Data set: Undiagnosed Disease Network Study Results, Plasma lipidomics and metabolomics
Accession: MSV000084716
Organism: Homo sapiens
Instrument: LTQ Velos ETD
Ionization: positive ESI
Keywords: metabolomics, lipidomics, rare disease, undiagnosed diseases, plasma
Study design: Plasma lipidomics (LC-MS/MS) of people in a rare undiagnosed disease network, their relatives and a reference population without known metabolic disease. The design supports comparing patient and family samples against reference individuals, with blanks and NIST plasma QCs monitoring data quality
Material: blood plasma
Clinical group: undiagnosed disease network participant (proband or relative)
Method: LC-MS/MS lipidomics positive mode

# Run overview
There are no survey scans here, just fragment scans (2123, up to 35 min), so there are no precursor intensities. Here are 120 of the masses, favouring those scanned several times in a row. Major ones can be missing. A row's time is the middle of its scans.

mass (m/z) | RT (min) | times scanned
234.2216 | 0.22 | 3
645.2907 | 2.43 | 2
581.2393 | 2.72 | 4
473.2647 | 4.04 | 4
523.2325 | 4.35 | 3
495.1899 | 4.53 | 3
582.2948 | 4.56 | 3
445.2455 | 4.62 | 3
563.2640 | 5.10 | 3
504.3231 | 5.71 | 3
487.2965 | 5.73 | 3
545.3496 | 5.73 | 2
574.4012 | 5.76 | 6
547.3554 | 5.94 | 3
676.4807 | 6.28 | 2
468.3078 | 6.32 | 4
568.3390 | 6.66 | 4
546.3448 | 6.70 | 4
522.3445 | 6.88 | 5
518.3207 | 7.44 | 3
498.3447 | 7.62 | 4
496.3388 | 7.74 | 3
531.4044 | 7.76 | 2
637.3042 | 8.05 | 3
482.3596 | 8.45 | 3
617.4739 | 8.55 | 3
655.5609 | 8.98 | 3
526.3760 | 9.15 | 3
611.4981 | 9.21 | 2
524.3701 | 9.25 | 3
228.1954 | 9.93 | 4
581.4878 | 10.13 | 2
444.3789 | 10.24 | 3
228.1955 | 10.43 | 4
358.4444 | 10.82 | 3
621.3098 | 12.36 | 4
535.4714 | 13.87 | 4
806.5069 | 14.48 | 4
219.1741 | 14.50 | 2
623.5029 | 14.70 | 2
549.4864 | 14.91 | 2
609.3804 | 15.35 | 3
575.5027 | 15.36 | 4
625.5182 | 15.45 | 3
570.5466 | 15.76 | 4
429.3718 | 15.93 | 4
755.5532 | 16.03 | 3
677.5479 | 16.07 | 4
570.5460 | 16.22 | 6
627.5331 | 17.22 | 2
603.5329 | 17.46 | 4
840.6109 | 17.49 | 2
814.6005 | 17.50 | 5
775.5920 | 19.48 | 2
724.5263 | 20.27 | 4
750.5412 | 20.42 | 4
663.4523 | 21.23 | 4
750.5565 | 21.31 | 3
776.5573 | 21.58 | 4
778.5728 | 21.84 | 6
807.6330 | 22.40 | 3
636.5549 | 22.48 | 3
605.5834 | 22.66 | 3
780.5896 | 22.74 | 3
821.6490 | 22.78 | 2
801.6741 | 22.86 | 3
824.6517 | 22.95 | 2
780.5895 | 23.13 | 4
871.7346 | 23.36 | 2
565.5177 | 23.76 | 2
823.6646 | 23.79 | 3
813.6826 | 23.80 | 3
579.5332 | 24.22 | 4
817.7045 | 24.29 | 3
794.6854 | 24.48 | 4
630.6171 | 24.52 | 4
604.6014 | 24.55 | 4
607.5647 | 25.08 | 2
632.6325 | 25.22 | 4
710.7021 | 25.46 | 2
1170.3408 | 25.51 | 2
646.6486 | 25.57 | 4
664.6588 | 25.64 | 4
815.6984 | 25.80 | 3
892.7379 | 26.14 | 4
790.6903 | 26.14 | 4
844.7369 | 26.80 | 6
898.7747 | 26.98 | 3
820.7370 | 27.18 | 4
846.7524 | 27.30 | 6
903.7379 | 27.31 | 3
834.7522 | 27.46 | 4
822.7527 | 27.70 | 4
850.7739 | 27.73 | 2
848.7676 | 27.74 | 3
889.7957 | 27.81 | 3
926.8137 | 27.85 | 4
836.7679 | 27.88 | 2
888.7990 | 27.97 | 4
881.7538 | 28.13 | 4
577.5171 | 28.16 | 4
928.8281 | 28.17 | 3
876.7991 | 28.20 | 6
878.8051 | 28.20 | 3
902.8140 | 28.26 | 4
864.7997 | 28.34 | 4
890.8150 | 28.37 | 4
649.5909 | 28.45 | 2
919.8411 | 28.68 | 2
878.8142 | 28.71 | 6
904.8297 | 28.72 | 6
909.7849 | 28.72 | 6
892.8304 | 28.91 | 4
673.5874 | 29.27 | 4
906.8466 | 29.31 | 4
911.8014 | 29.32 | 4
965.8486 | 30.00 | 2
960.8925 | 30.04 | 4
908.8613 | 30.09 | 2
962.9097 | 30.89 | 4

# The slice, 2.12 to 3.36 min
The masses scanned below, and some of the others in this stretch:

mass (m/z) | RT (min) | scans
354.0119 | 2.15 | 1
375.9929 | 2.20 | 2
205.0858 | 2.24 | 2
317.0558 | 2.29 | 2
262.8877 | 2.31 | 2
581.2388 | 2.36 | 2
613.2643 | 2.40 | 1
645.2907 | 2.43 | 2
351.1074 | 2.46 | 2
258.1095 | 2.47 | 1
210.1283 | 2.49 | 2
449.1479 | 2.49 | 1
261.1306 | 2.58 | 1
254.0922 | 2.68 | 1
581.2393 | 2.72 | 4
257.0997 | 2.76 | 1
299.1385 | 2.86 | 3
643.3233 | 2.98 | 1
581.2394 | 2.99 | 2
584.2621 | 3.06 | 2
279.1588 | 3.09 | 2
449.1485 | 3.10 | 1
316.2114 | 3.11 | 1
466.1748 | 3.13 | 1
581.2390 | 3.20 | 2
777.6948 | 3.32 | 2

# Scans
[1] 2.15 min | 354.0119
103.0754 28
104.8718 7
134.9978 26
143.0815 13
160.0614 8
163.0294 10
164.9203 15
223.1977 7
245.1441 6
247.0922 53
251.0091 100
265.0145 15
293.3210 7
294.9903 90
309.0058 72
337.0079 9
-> By mass alone: 160.0614 C7H6N5+, 143.0815 C6H11N2O2+, 103.0754 C5H11O2+.

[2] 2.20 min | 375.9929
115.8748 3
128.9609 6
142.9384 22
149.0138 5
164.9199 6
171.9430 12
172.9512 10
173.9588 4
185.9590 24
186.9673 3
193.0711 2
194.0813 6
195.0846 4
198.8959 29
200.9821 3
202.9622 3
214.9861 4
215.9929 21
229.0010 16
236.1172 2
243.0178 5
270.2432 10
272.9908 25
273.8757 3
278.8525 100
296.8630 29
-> Reads as inorganic or metal-containing ion. Estimated probability 0.65.

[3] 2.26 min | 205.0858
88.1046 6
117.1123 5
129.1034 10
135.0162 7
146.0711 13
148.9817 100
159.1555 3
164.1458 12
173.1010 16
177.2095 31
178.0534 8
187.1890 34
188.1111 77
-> Best ion formula, uncertain: C12H13O3+. This scan alone may not settle the call. Some main peaks are unassigned, so the spectrum may be mixed.

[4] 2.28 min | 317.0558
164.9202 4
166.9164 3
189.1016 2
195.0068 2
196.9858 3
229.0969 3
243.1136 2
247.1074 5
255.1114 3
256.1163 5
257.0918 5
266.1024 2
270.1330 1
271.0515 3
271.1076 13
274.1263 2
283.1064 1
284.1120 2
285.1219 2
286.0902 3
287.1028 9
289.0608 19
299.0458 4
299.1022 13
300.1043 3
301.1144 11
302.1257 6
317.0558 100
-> Neutral losses: H2O to 299.0458, CO to 289.0608, CH2O2 to 271.0515.

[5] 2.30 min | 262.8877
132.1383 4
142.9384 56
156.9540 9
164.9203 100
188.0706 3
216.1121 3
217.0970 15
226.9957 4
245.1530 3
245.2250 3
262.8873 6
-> Reads as inorganic or metal-containing ion. Estimated probability 0.80.

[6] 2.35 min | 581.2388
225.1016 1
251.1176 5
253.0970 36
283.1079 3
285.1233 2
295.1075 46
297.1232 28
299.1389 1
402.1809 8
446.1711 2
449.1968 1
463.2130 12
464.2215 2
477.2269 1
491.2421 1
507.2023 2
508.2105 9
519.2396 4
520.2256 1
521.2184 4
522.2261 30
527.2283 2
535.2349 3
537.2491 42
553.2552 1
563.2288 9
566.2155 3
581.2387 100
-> Ion C33H33N4O6+, likely [M+H]+ of C33H32N4O6; structure open. Estimated probability 0.75. Class: Tetrapyrroles and derivatives.
Peak assignments: 251.1176 C16H15N2O+; 253.0970 C15H13N2O2+; 283.1079 C16H15N2O3+; 295.1075 C17H15N2O3+; 297.1232 C17H17N2O3+; 402.1809 C24H24N3O3+; 446.1711 C25H24N3O5+; 463.2130 C29H27N4O2+; 464.2215 C31H30NO3+; 507.2023 C30H27N4O4+ (loss of C3H6O2); 508.2105 C32H30NO5+ (loss of CH3N3O); 519.2396 C32H31N4O3+ (loss of CH2O3); 521.2184 C31H29N4O4+ (loss of C2H4O2); 527.2283 C30H31N4O5+ (loss of C3H2O); 535.2349 C32H31N4O4+ (loss of CH2O2); 537.2491 C32H33N4O4+ (loss of CO2); 563.2288 C33H31N4O5+ (loss of H2O); 581.2387 C33H33N4O6+ (precursor)

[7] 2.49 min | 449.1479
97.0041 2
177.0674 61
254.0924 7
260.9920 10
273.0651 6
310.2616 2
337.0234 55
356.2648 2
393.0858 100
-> Neutral losses: C4H8 to 393.0858.

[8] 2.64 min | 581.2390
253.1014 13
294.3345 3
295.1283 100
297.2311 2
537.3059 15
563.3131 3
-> Best ion formula, uncertain: C33H33N4O6+. Estimated probability 0.73. Class: Tetrapyrroles and derivatives. This scan alone may not settle the call.
Peak assignments: 253.1014 C20H13+; 295.1283 C14H19N2O5+

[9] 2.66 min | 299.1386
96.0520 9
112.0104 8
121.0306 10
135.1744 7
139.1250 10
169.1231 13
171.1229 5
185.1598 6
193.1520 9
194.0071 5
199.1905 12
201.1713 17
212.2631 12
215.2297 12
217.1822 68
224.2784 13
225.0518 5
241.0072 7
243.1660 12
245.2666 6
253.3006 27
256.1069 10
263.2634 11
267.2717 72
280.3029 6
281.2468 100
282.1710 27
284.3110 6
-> Best ion formula, uncertain: C17H19N2O3+. This scan alone may not settle the call. Some main peaks are unassigned, so the spectrum may be mixed.

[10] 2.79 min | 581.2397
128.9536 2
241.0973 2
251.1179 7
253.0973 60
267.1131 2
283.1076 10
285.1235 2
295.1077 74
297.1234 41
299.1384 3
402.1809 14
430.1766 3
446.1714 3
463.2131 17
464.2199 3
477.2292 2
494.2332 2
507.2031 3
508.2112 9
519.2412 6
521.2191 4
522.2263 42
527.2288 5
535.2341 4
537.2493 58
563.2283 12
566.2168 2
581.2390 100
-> Ion C33H33N4O6+, likely [M+H]+ of C33H32N4O6; structure open. Estimated probability 0.75. Class: Tetrapyrroles and derivatives.
Peak assignments: 251.1179 C16H15N2O+; 253.0973 C15H13N2O2+; 283.1076 C16H15N2O3+; 295.1077 C17H15N2O3+; 297.1234 C17H17N2O3+; 299.1384 C17H19N2O3+; 402.1809 C24H24N3O3+; 430.1766 C25H24N3O4+; 463.2131 C29H27N4O2+; 507.2031 C30H27N4O4+ (loss of C3H6O2); 508.2112 C32H30NO5+ (loss of CH3N3O); 521.2191 C31H29N4O4+ (loss of C2H4O2); 527.2288 C30H31N4O5+ (loss of C3H2O); 535.2341 C32H31N4O4+ (loss of CH2O2); 537.2493 C32H33N4O4+ (loss of CO2); 563.2283 C33H31N4O5+ (loss of H2O); 581.2390 C33H33N4O6+ (precursor)

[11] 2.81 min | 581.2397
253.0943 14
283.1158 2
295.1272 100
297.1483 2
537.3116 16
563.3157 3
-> Best ion formula, uncertain: C33H33N4O6+. This scan alone may not settle the call.

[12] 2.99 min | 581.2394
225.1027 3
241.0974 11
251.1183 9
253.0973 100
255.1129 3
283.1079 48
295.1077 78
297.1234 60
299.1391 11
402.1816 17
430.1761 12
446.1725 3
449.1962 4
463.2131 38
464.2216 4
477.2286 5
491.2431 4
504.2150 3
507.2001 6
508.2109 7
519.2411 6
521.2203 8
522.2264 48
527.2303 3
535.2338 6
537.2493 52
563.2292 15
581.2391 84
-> Ion C33H33N4O6+, likely [M+H]+ of C33H32N4O6; structure open. Estimated probability 0.74. Class: Tetrapyrroles and derivatives.
Peak assignments: 241.0974 C14H13N2O2+; 251.1183 C16H15N2O+; 253.0973 C15H13N2O2+; 283.1079 C16H15N2O3+; 295.1077 C17H15N2O3+; 297.1234 C17H17N2O3+; 299.1391 C17H19N2O3+; 402.1816 C24H24N3O3+; 430.1761 C25H24N3O4+; 463.2131 C29H27N4O2+; 464.2216 C31H30NO3+; 508.2109 C32H30NO5+ (loss of CH3N3O); 535.2338 C32H31N4O4+ (loss of CH2O2); 537.2493 C32H33N4O4+ (loss of CO2); 563.2292 C33H31N4O5+ (loss of H2O); 581.2391 C33H33N4O6+ (precursor)
Structure candidates for C33H32N4O6 [M+H]+, most likely first: 0.07 C#CC1=C(C)C(=O)NC1=Cc1[nH]c(C=C2N=C(C=C3NC(=O)C(C=C)=C3C)C(C)=C2CCC(=O)O)c(CCC(=O)O)c1C (in silico); 0.03 C=CC1=C(C)C(=Cc2[nH]c(C=C3NC(=O)C(C=CC(=O)O)=C3C)c(C)c2C=C)N=C1C=C1NC(=O)C(CCC(=O)O)=C1C (in silico); 0.90 not listed

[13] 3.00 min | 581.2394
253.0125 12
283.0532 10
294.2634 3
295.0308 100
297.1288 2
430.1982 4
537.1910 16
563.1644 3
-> Best ion formula, uncertain: C33H33N4O6+. This scan alone may not settle the call. Some main peaks are unassigned, so the spectrum may be mixed.

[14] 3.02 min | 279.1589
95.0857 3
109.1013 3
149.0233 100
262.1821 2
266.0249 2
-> [M+H]+ of C16H22O4; a weak lead is Dibutyl phthalate, CCCCOC(=O)c1ccccc1C(=O)OCCCC or something close to it. Estimated probability 0.52. Class: Benzene and substituted derivatives.
Peak assignments: 149.0233 C8H5O3+

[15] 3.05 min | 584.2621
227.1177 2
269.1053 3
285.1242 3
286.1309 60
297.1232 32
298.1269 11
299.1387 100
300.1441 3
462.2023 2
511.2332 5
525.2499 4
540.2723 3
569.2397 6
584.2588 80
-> Tentative formulas, best first: C27H42N3O9S+, score 0.20.

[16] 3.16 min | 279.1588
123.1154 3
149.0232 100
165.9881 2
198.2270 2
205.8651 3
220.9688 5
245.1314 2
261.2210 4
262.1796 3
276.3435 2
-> Ion C16H23O4+, likely [M+H]+ of C16H22O4; structure open. Estimated probability 0.89. Class: Benzene and substituted derivatives. This scan alone may not settle the call.
Peak assignments: 149.0232 C8H5O3+
Structure candidates for C16H22O4 [M+H]+, most likely first: 0.27 Dibutyl phthalate, CCCCOC(=O)c1ccccc1C(=O)OCCCC; 0.05 Diisobutyl phthalate, CC(C)COC(=O)c1ccccc1C(=O)OCC(C)C; 0.04 Octyl hydrogen phthalate, CCCCCCCCOC(=O)c1ccccc1C(=O)O; 0.64 not listed

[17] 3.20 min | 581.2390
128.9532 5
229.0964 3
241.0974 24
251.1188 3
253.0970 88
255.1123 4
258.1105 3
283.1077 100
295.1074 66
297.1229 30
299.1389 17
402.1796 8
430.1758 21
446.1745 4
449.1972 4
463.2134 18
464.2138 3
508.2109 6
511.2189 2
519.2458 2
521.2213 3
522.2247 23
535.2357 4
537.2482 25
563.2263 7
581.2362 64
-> Ion C33H33N4O6+, likely [M+H]+ of C33H32N4O6; structure open. Estimated probability 0.74. Class: Tetrapyrroles and derivatives.
Peak assignments: 241.0974 C14H13N2O2+; 253.0970 C15H13N2O2+; 283.1077 C16H15N2O3+; 295.1074 C17H15N2O3+; 297.1229 C17H17N2O3+; 299.1389 C17H19N2O3+; 402.1796 C24H24N3O3+; 430.1758 C25H24N3O4+; 446.1745 C30H24NO3+; 449.1972 C28H25N4O2+; 463.2134 C29H27N4O2+; 508.2109 C32H30NO5+ (loss of CH3N3O); 522.2247 C31H30N4O4+•; 537.2482 C32H33N4O4+ (loss of CO2); 563.2263 C33H31N4O5+ (loss of H2O); 581.2362 C33H33N4O6+ (precursor)
Structure candidates for C33H32N4O6 [M+H]+, most likely first: 0.07 C#CC1=C(C)C(=O)NC1=Cc1[nH]c(C=C2N=C(C=C3NC(=O)C(C=C)=C3C)C(C)=C2CCC(=O)O)c(CCC(=O)O)c1C (in silico); 0.03 C=CC1=C(C)C(=Cc2[nH]c(C=C3NC(=O)C(C=CC(=O)O)=C3C)c(C)c2C=C)N=C1C=C1NC(=O)C(CCC(=O)O)=C1C (in silico); 0.90 not listed

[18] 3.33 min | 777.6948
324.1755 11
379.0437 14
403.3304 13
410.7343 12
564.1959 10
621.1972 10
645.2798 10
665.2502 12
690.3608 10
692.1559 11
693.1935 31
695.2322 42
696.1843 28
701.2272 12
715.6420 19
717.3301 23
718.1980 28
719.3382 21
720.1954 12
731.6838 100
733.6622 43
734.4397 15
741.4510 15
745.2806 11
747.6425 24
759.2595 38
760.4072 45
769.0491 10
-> Composition C47H94NaO6+; not identified further. This scan alone may not settle the call. Some main peaks are unassigned, so the spectrum may be mixed.

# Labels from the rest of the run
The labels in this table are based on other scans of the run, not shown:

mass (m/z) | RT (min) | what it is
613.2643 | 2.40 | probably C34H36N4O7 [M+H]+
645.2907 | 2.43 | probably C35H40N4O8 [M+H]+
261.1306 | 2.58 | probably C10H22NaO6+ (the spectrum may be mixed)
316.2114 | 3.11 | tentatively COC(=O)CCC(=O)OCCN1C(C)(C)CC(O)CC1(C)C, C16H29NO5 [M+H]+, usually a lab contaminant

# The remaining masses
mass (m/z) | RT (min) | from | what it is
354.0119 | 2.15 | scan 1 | unknown
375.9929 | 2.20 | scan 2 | probably an inorganic or metal-containing ion
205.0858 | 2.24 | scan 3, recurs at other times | tentatively C12H13O3+ (the spectrum may be mixed) (perhaps background, or a peak's tail)
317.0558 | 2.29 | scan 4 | unknown
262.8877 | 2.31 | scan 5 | probably an inorganic or metal-containing ion
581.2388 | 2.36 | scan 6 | probably C33H32N4O6 [M+H]+
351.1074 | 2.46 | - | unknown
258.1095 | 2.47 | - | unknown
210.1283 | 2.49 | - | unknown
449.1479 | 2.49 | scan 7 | unknown
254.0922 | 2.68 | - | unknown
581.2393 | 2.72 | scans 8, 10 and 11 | probably C33H32N4O6 [M+H]+
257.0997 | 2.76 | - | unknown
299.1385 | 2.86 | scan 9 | tentatively C17H19N2O3+ (the spectrum may be mixed)
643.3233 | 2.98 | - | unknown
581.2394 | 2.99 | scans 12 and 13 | probably C33H32N4O6 [M+H]+
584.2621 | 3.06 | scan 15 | unknown
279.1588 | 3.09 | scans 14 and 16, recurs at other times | tentatively Dibutyl phthalate or an isomer, C16H22O4 [M+H]+, usually a lab contaminant (perhaps background, or a peak's tail)
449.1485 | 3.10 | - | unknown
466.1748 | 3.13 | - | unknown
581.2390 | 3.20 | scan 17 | probably C33H32N4O6 [M+H]+
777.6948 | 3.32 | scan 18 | probably C47H94NaO6+ (the spectrum may be mixed)